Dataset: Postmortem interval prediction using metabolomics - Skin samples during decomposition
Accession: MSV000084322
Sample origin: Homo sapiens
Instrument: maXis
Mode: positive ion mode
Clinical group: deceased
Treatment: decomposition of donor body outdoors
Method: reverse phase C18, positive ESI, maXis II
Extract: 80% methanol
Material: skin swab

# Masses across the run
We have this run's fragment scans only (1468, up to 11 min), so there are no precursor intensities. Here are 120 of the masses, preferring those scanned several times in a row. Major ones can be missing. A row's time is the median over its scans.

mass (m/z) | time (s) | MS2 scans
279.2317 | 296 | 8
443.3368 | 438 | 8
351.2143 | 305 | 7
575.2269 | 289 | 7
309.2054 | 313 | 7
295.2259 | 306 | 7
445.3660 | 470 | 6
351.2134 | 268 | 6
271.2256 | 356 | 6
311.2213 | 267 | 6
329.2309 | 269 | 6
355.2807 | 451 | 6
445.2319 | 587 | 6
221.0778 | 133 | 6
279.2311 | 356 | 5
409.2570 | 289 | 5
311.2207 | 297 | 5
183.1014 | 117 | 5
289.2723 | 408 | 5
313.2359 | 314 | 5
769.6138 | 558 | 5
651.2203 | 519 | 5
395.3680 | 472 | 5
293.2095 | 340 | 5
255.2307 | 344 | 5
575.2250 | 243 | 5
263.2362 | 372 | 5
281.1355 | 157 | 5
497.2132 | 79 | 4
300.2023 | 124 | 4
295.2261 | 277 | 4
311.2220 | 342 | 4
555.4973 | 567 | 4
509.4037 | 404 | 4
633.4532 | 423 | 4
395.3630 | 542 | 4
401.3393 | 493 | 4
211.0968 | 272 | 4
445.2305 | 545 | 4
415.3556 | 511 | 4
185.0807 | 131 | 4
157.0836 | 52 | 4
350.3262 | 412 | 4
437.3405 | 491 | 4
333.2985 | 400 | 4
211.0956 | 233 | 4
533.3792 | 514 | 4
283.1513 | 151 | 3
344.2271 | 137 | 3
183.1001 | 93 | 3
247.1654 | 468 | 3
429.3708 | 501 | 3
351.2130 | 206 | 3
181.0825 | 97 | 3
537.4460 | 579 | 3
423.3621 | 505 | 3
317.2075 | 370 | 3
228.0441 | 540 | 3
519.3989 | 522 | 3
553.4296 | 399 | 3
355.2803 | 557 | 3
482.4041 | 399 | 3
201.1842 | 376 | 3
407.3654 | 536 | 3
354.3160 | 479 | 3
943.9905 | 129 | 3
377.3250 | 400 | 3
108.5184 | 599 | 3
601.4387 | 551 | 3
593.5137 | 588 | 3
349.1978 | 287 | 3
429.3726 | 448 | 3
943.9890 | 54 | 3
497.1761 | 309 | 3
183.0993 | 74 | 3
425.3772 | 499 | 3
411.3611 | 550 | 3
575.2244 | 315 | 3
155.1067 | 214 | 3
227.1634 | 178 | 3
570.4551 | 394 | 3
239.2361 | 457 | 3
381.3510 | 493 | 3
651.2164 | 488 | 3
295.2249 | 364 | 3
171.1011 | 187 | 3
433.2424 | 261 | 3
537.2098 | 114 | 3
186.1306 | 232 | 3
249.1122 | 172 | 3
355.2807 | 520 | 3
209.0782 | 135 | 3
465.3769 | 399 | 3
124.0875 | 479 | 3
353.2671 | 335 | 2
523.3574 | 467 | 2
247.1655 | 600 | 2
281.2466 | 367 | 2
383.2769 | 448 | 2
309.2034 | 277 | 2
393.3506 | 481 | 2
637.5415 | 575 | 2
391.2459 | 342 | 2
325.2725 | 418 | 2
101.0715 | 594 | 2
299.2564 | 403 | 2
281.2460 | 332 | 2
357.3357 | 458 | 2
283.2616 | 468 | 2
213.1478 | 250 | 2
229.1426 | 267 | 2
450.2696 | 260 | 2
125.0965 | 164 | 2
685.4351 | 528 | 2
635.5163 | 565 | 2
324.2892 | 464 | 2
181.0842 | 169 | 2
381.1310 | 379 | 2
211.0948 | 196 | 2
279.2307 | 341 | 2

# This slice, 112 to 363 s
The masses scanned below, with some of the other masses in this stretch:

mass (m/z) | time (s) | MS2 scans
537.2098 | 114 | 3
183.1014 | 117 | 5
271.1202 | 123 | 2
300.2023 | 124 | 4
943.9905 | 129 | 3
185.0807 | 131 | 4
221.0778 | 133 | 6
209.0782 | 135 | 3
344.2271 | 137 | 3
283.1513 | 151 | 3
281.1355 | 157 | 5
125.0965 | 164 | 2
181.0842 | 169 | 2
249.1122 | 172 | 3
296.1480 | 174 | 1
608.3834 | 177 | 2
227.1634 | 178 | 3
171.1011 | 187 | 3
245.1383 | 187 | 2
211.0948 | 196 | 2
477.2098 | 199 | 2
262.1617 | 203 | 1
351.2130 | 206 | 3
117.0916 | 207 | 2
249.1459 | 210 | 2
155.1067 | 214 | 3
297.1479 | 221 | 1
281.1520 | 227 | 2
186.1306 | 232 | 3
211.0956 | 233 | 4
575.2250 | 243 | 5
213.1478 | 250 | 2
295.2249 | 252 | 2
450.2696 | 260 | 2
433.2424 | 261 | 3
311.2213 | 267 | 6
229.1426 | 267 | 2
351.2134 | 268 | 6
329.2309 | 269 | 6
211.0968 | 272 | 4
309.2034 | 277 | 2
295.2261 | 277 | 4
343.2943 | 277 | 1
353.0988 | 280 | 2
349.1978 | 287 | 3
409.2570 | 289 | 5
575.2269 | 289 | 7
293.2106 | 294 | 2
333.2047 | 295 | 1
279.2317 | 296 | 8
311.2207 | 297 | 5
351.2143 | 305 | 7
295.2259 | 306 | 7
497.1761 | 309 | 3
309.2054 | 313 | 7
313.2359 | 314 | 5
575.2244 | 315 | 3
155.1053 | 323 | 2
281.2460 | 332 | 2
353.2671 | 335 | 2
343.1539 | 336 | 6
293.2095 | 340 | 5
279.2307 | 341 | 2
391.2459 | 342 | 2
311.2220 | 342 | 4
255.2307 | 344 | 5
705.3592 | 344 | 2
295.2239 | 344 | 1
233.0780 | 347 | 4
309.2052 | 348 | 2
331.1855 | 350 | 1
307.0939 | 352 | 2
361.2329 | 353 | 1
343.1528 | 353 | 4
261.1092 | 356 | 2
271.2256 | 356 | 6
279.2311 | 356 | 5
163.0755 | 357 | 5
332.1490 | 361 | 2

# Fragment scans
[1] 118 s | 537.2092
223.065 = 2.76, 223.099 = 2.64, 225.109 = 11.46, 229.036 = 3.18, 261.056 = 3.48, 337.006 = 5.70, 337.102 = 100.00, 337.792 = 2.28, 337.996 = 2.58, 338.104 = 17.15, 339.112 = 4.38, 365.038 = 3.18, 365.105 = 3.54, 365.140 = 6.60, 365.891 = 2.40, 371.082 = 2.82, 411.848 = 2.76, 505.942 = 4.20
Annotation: No confident formula. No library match.

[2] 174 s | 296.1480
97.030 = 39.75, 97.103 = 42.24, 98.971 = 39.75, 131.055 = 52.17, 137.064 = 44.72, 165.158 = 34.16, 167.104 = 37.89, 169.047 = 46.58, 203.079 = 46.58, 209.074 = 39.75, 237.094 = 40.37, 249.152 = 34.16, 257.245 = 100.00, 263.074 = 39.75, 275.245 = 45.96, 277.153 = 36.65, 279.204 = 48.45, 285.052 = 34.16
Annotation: Precursor loses C5H7NO3 to 167.104. No confident formula. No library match.

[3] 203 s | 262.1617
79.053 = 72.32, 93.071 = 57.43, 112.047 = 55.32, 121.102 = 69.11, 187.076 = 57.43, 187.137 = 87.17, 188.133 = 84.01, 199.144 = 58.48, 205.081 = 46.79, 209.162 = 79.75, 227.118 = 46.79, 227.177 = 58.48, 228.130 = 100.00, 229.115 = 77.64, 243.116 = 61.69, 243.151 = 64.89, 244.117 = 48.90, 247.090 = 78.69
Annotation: Small ions: 121.102 C9H13+, 93.071 C7H9+. No confident formula. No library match.

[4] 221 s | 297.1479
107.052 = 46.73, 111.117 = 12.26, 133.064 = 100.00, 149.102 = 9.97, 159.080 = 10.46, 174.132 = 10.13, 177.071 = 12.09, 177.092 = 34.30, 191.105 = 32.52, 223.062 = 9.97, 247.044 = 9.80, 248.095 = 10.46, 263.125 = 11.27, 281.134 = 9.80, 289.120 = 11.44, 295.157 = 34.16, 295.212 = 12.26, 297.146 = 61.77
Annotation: The ion is C19H21O3+. Estimated probability 0.93.
Peak assignments: 111.117: C8H15+ (loss of C11H6O3); 133.064: C9H9O+ (loss of C10H12O2); 159.080: C11H11O+ (loss of C8H10O2); 177.071: C14H9+ (loss of C5H12O3); 177.092: C11H13O2+ (loss of C8H8O); 191.105: C12H15O2+ (loss of C7H6O); 297.146: C19H21O3+ (precursor)

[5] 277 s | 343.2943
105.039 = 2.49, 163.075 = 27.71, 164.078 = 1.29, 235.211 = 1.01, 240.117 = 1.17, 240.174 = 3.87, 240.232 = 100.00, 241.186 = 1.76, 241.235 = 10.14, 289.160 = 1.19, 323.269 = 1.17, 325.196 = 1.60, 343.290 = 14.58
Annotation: The ion is C19H39N2O3+. Estimated probability 1.00. Likely class: Carboxylic acids and derivatives.
Peak assignments: 163.075: C10H11O2+; 240.232: C15H30NO+ (loss of C4H9NO2)

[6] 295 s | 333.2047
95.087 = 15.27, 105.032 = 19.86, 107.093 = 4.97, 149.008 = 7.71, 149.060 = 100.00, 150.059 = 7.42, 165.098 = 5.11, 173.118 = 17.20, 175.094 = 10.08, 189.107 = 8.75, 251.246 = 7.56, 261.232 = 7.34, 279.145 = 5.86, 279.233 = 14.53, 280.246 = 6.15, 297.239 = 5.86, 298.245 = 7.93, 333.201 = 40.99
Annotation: The ion is C18H30NaO4+. This ion alone may not settle the call. Estimated probability 0.96.
Peak assignments: 95.087: C7H11+; 149.060: C9H9O2+; 173.118: C9H17O3+ (loss of C9H13NaO); 333.201: C18H30NaO4+ (precursor)

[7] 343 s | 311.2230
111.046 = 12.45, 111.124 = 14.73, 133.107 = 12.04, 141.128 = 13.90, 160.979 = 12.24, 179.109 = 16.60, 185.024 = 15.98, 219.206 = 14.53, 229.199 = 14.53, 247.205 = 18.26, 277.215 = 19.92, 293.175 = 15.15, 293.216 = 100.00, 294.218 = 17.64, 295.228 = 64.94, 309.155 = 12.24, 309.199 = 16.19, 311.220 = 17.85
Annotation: The ion is C18H31O4+. This scan alone may not settle the call.

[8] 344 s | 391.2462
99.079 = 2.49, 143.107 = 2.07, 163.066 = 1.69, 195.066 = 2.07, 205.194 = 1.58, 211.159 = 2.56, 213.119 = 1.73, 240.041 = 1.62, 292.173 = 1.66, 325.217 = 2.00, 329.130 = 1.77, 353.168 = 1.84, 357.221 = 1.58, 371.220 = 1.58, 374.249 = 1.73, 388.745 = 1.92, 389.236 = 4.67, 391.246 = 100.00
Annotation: Tentative composition C21H36NaO5+. This ion alone may not settle the call.

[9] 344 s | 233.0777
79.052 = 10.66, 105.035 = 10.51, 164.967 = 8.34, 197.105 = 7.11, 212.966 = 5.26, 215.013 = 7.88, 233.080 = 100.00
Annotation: Tentative composition C11H14NaO4+. This ion alone may not settle the call.

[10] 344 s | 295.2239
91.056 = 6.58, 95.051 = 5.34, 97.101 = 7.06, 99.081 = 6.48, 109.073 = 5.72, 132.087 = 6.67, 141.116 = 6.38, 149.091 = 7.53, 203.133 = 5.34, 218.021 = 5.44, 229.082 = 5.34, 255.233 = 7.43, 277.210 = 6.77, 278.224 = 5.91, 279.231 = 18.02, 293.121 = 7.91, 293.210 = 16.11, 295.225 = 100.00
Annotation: Tentative composition C18H31O3+. This scan alone may not settle the call.

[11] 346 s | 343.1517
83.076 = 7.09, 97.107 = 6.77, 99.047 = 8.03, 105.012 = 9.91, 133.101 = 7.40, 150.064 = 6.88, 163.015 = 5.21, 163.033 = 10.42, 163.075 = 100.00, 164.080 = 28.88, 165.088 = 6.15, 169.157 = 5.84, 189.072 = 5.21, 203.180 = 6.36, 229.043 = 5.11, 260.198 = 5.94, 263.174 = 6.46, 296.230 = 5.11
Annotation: Tentatively Di(propylene glycol) dibenzoate, CC(COCC(C)OC(=O)c1ccccc1)OC(=O)c1ccccc1 or a related isomer (C20H22O5, [M+H]+). Estimated probability 0.57.
Peak assignments: 133.101: C10H13+; 163.075: C10H11O2+ (loss of C10H12O3)
Chance of each structure for C20H22O5 [M+H]+: Di(propylene glycol) dibenzoate, CC(COCC(C)OC(=O)c1ccccc1)OC(=O)c1ccccc1, p=43%; other, p=57%

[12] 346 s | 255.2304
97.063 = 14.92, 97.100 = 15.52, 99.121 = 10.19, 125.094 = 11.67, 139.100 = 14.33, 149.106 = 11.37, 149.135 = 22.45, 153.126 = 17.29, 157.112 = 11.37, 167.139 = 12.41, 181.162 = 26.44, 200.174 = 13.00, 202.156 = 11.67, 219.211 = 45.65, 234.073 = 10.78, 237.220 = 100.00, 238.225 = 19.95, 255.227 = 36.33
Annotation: The ion is C16H31O2+.

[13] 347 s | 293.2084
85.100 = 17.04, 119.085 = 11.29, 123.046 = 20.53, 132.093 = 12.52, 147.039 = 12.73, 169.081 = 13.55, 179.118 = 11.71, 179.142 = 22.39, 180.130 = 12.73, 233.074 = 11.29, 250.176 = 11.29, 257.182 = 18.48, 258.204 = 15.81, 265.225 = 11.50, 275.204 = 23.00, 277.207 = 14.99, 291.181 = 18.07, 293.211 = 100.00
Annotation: Tentative composition C18H29O3+. This scan alone may not settle the call.

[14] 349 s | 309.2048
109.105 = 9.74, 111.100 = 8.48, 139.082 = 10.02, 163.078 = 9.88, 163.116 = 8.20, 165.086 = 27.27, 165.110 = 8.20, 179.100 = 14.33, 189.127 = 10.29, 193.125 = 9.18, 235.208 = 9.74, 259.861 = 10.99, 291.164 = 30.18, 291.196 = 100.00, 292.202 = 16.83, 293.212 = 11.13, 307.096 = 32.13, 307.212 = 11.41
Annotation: Tentative composition C18H29O4+. This scan alone may not settle the call.

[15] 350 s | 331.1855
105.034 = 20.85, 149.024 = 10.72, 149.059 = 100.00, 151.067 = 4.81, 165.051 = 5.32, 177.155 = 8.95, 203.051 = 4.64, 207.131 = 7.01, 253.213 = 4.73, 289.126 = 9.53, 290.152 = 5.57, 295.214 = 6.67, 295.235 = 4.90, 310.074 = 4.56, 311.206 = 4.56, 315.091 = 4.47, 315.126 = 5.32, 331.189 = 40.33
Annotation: [M+Na]+ of C18H28O4; best candidate, uncertain: 2-(2-heptoxyethoxy)ethyl benzoate, CCCCCCCOCCOCCOC(=O)c1ccccc1. This scan alone may not settle the call. Estimated probability 0.53.
Peak assignments: 105.034: C7H5O+; 149.024: C8H5O3+; 165.051: C7H10NaO3+ (loss of C11H18O); 331.189: C18H28NaO4+ (precursor)
Chance of each structure for C18H28O4 [M+Na]+: 2-(2-heptoxyethoxy)ethyl benzoate, CCCCCCCOCCOCCOC(=O)c1ccccc1, p=53%; other, p=47%

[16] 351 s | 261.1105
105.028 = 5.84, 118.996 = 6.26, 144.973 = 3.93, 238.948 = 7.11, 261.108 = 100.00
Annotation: Tentative composition C13H18NaO4+. This ion alone may not settle the call.

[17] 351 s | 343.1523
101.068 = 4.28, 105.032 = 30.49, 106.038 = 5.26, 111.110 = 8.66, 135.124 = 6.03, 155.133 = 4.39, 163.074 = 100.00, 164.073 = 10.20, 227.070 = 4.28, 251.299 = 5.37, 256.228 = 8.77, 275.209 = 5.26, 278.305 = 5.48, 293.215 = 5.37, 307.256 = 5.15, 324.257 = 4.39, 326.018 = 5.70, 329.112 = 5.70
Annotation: [M+H]+ of C20H22O5; best candidate, uncertain: Di(propylene glycol) dibenzoate, CC(COCC(C)OC(=O)c1ccccc1)OC(=O)c1ccccc1. This scan alone may not settle the call. Estimated probability 0.50.
Peak assignments: 105.032: C7H5O+; 163.074: C10H11O2+ (loss of C10H12O3); 227.070: C14H11O3+ (loss of C6H12O2)
Chance of each structure for C20H22O5 [M+H]+: Di(propylene glycol) dibenzoate, CC(COCC(C)OC(=O)c1ccccc1)OC(=O)c1ccccc1, p=50%; 2-(2-benzoyloxypropoxy)propyl benzoate, CC(COC(=O)c1ccccc1)OCC(C)OC(=O)c1ccccc1, p=7%; 3-(3-benzoyloxypropoxy)propyl benzoate, O=C(OCCCOCCCOC(=O)c1ccccc1)c1ccccc1, p=6%; other, p=37%

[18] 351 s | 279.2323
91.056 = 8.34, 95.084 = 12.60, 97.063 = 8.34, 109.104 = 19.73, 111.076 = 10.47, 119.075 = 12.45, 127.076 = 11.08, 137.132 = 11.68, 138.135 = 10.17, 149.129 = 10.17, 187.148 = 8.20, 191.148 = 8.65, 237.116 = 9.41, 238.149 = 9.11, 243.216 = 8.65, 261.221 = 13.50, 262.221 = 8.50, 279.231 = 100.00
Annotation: Tentative composition C18H31O2+.

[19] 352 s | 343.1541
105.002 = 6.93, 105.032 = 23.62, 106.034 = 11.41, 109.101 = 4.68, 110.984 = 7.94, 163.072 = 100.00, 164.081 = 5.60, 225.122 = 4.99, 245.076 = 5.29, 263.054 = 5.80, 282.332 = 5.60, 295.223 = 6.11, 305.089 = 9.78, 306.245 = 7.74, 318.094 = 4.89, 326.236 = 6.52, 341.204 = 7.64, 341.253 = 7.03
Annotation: The ion is C20H23O5+. Some main peaks are unassigned, so the spectrum may be mixed.

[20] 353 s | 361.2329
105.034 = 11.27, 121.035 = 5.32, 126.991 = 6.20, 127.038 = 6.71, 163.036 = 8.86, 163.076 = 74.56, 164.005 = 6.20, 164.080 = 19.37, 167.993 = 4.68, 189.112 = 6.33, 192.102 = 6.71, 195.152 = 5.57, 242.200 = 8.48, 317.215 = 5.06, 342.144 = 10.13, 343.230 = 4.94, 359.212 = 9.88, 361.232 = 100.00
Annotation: Candidate ion formulas, none certain: C17H33N2O6+ 0.14. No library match.

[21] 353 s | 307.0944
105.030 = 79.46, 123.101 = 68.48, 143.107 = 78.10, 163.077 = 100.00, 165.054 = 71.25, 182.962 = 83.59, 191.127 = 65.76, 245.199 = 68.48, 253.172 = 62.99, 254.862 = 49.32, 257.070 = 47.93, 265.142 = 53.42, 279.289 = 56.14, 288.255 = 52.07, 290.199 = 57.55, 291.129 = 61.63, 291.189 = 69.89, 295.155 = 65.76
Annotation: Tentative composition C17H16NaO4+. This scan alone may not settle the call.

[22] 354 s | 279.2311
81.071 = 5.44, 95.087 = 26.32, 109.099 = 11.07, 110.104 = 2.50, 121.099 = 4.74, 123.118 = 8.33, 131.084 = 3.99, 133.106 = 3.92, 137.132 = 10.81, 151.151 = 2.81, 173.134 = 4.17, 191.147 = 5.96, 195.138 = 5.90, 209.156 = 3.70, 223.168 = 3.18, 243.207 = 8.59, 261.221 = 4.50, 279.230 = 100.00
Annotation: The ion is C18H31O2+. Estimated probability 1.00. Likely class: Fatty Acyls.
Peak assignments: 81.071: C6H9+ (loss of C12H22O2); 95.087: C7H11+ (loss of C11H20O2); 123.118: C9H15+ (loss of C9H16O2); 137.132: C10H17+ (loss of C8H14O2); 195.138: C12H19O2+ (loss of C6H12); 209.156: C13H21O2+ (loss of C5H10); 223.168: C14H23O2+ (loss of C4H8); 261.221: C18H29O+ (loss of H2O); 279.230: C18H31O2+ (precursor)

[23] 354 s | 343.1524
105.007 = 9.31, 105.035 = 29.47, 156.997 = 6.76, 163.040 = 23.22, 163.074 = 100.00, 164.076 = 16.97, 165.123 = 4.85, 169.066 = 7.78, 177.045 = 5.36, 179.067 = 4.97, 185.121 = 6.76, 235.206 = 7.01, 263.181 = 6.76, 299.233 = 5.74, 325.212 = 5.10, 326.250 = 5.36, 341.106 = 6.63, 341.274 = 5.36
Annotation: [M+H]+ of C20H22O5; best candidate, uncertain: Di(propylene glycol) dibenzoate, CC(COCC(C)OC(=O)c1ccccc1)OC(=O)c1ccccc1. This scan alone may not settle the call. Estimated probability 0.56.
Peak assignments: 105.035: C7H5O+; 163.040: C9H7O3+ (loss of C11H16O2); 163.074: C10H11O2+ (loss of C10H12O3); 169.066: C12H9O+ (loss of C8H14O4)
Chance of each structure for C20H22O5 [M+H]+: Di(propylene glycol) dibenzoate, CC(COCC(C)OC(=O)c1ccccc1)OC(=O)c1ccccc1, p=56%; 2-(2-benzoyloxypropoxy)propyl benzoate, CC(COC(=O)c1ccccc1)OCC(C)OC(=O)c1ccccc1, p=3%; other, p=41%

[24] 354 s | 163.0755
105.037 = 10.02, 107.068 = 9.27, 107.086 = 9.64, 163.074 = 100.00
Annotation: Tentative composition C10H11O2+. Possibly formed in the source.

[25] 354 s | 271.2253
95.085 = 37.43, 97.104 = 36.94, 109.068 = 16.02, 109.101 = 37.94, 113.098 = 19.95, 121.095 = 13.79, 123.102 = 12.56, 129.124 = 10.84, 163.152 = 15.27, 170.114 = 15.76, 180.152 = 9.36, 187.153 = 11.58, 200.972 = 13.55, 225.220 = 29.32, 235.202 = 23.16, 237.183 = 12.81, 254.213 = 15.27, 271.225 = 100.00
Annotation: Tentative composition C16H31O3+.

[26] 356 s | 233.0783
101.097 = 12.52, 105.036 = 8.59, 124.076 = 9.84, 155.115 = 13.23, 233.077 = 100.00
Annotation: The ion is C11H14NaO4+. This ion alone may not settle the call.

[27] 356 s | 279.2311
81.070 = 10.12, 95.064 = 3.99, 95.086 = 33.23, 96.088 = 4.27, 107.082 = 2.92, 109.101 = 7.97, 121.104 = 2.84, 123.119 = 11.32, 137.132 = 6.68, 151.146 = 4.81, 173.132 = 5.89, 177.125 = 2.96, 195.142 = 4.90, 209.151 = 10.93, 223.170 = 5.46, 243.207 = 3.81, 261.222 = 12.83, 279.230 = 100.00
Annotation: The ion is C18H31O2+. Estimated probability 0.99.
Peak assignments: 81.070: C6H9+ (loss of C12H22O2); 95.086: C7H11+ (loss of C11H20O2); 109.101: C8H13+ (loss of C10H18O2); 123.119: C9H15+ (loss of C9H16O2); 137.132: C10H17+ (loss of C8H14O2); 223.170: C14H23O2+ (loss of C4H8); 261.222: C18H29O+ (loss of H2O); 279.230: C18H31O2+ (precursor)

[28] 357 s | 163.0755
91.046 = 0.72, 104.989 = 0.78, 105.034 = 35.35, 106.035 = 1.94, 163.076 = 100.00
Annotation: Tentative composition C10H11O2+. Possibly formed in the source. Estimated probability 0.88.
Peak assignments: 105.034: C7H5O+ (loss of C3H6O); 163.076: C10H11O2+ (precursor)

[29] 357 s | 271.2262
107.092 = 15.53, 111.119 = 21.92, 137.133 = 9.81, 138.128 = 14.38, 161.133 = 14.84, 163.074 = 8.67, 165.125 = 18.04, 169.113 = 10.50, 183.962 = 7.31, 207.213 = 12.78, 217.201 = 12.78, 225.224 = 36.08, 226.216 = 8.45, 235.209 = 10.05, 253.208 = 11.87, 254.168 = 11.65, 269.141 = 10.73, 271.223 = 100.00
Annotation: Precursor loses CH2O2 to 225.224, CH2O2 + H2O to 207.213. Small ions: 137.133 C10H17+. No confident formula. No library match.

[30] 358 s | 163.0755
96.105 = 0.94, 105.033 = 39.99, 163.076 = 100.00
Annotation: C10H11O2+; most likely C10H10O2 as [M+H]+. No structure assigned. This scan alone may not settle the call. Estimated probability 0.76.
Peak assignments: 105.033: C7H5O+ (loss of C3H6O); 163.076: C10H11O2+ (precursor)
Chance of each structure for C10H10O2 [M+H]+: Allyl benzoate, C=CCOC(=O)c1ccccc1, p=20%; Benzoylacetone, CC(=O)CC(=O)c1ccccc1, p=8%; 1-hexa-1,3,5-triynoxybutan-2-ol, C#CC#CC#COCC(O)CC, p=8%; other, p=64%

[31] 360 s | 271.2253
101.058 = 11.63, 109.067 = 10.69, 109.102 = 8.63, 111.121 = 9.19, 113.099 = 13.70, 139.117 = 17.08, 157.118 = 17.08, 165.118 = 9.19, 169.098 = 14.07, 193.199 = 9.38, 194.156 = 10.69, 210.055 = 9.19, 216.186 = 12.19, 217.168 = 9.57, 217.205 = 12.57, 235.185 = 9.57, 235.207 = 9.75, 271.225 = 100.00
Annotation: The ion is C16H31O3+. This scan alone may not settle the call.

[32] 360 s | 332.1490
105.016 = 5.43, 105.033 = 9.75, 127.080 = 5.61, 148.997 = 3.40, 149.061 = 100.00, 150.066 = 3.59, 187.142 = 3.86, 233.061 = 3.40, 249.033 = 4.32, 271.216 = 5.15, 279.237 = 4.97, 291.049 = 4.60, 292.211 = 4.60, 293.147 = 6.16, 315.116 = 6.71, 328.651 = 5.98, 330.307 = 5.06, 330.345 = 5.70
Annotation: The ion is C18H22NO5+. This scan alone may not settle the call. Estimated probability 0.96.
Peak assignments: 105.033: C7H5O+; 149.061: C9H9O2+ (loss of C9H13NO3)

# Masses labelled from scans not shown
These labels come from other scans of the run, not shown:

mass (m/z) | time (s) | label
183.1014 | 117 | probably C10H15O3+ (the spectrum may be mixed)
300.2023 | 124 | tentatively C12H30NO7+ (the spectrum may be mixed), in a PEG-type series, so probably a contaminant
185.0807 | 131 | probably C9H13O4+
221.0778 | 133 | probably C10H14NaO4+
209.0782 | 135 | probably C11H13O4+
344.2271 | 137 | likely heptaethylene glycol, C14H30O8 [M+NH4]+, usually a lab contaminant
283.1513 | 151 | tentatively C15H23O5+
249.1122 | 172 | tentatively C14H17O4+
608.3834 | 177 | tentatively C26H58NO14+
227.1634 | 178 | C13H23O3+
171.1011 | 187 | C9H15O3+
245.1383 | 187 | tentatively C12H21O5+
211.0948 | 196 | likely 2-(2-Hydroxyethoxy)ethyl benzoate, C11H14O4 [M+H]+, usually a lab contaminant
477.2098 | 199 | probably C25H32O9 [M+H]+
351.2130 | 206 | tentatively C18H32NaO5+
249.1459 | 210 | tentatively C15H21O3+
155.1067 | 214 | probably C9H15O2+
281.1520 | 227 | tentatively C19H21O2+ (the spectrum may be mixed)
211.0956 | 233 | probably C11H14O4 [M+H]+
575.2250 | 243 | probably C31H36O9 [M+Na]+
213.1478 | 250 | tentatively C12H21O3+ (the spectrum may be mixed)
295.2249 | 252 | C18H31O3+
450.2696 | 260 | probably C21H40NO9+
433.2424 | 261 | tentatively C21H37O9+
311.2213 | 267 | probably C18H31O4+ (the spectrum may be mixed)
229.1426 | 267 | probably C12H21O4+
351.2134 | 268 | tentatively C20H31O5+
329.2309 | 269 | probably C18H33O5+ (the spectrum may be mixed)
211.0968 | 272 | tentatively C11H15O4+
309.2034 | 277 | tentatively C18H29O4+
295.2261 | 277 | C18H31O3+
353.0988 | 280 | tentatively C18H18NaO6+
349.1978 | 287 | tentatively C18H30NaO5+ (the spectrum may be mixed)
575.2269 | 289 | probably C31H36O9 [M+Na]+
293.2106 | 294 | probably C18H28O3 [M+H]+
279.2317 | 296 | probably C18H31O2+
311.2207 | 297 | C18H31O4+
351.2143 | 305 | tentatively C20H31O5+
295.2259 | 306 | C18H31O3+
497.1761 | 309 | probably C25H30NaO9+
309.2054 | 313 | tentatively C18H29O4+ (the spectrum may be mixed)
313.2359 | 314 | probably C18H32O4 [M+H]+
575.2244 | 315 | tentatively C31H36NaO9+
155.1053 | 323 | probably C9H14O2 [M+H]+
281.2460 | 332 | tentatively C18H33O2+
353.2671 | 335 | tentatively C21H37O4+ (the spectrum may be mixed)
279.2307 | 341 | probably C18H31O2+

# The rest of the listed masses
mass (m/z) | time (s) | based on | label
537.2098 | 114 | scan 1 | no label
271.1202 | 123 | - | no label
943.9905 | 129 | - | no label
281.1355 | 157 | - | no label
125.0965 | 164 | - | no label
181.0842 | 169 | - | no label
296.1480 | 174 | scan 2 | no label
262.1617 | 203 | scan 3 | no label
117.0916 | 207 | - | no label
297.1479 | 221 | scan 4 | C19H21O3+
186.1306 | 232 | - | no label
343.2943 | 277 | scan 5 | C19H39N2O3+
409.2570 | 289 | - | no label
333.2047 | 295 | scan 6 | probably C18H30NaO4+
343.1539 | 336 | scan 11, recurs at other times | tentatively Di(propylene glycol) dibenzoate or an isomer, C20H22O5 [M+H]+, usually a lab contaminant (perhaps background, or a peak's tail)
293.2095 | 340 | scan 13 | tentatively C18H29O3+
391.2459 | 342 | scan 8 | tentatively C21H36NaO5+
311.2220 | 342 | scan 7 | probably C18H31O4+
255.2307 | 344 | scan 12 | probably C16H31O2+
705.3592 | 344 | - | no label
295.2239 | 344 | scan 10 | tentatively C18H31O3+
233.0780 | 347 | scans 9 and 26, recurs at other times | tentatively C11H14NaO4+ (perhaps background, or a peak's tail)
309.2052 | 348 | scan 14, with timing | probably [M+H]+ of the molecule that gives 331.1855 (tentatively 2-(2-heptoxyethoxy)ethyl benzoate), usually a lab contaminant
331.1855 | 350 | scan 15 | tentatively 2-(2-heptoxyethoxy)ethyl benzoate, C18H28O4 [M+Na]+, usually a lab contaminant
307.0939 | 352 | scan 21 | tentatively C17H16NaO4+
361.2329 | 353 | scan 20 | no label
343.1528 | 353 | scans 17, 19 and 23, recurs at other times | tentatively Di(propylene glycol) dibenzoate, C20H22O5 [M+H]+, usually a lab contaminant (perhaps background, or a peak's tail)
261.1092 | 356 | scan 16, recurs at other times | tentatively C13H18NaO4+ (perhaps background, or a peak's tail)
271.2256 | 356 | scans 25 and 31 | tentatively C16H31O3+
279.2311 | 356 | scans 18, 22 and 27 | tentatively C18H31O2+
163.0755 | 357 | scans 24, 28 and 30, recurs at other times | probably C10H10O2 [M+H]+ (perhaps background, or a peak's tail)
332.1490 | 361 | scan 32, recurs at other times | probably C18H22NO5+ (perhaps background, or a peak's tail)

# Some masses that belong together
- At 350 s, 2 masses probably come from one molecule, tentatively 2-(2-heptoxyethoxy)ethyl benzoate (C18H28O4), usually a lab contaminant: 331.1855 [M+Na]+ and 309.2052 [M+H]+.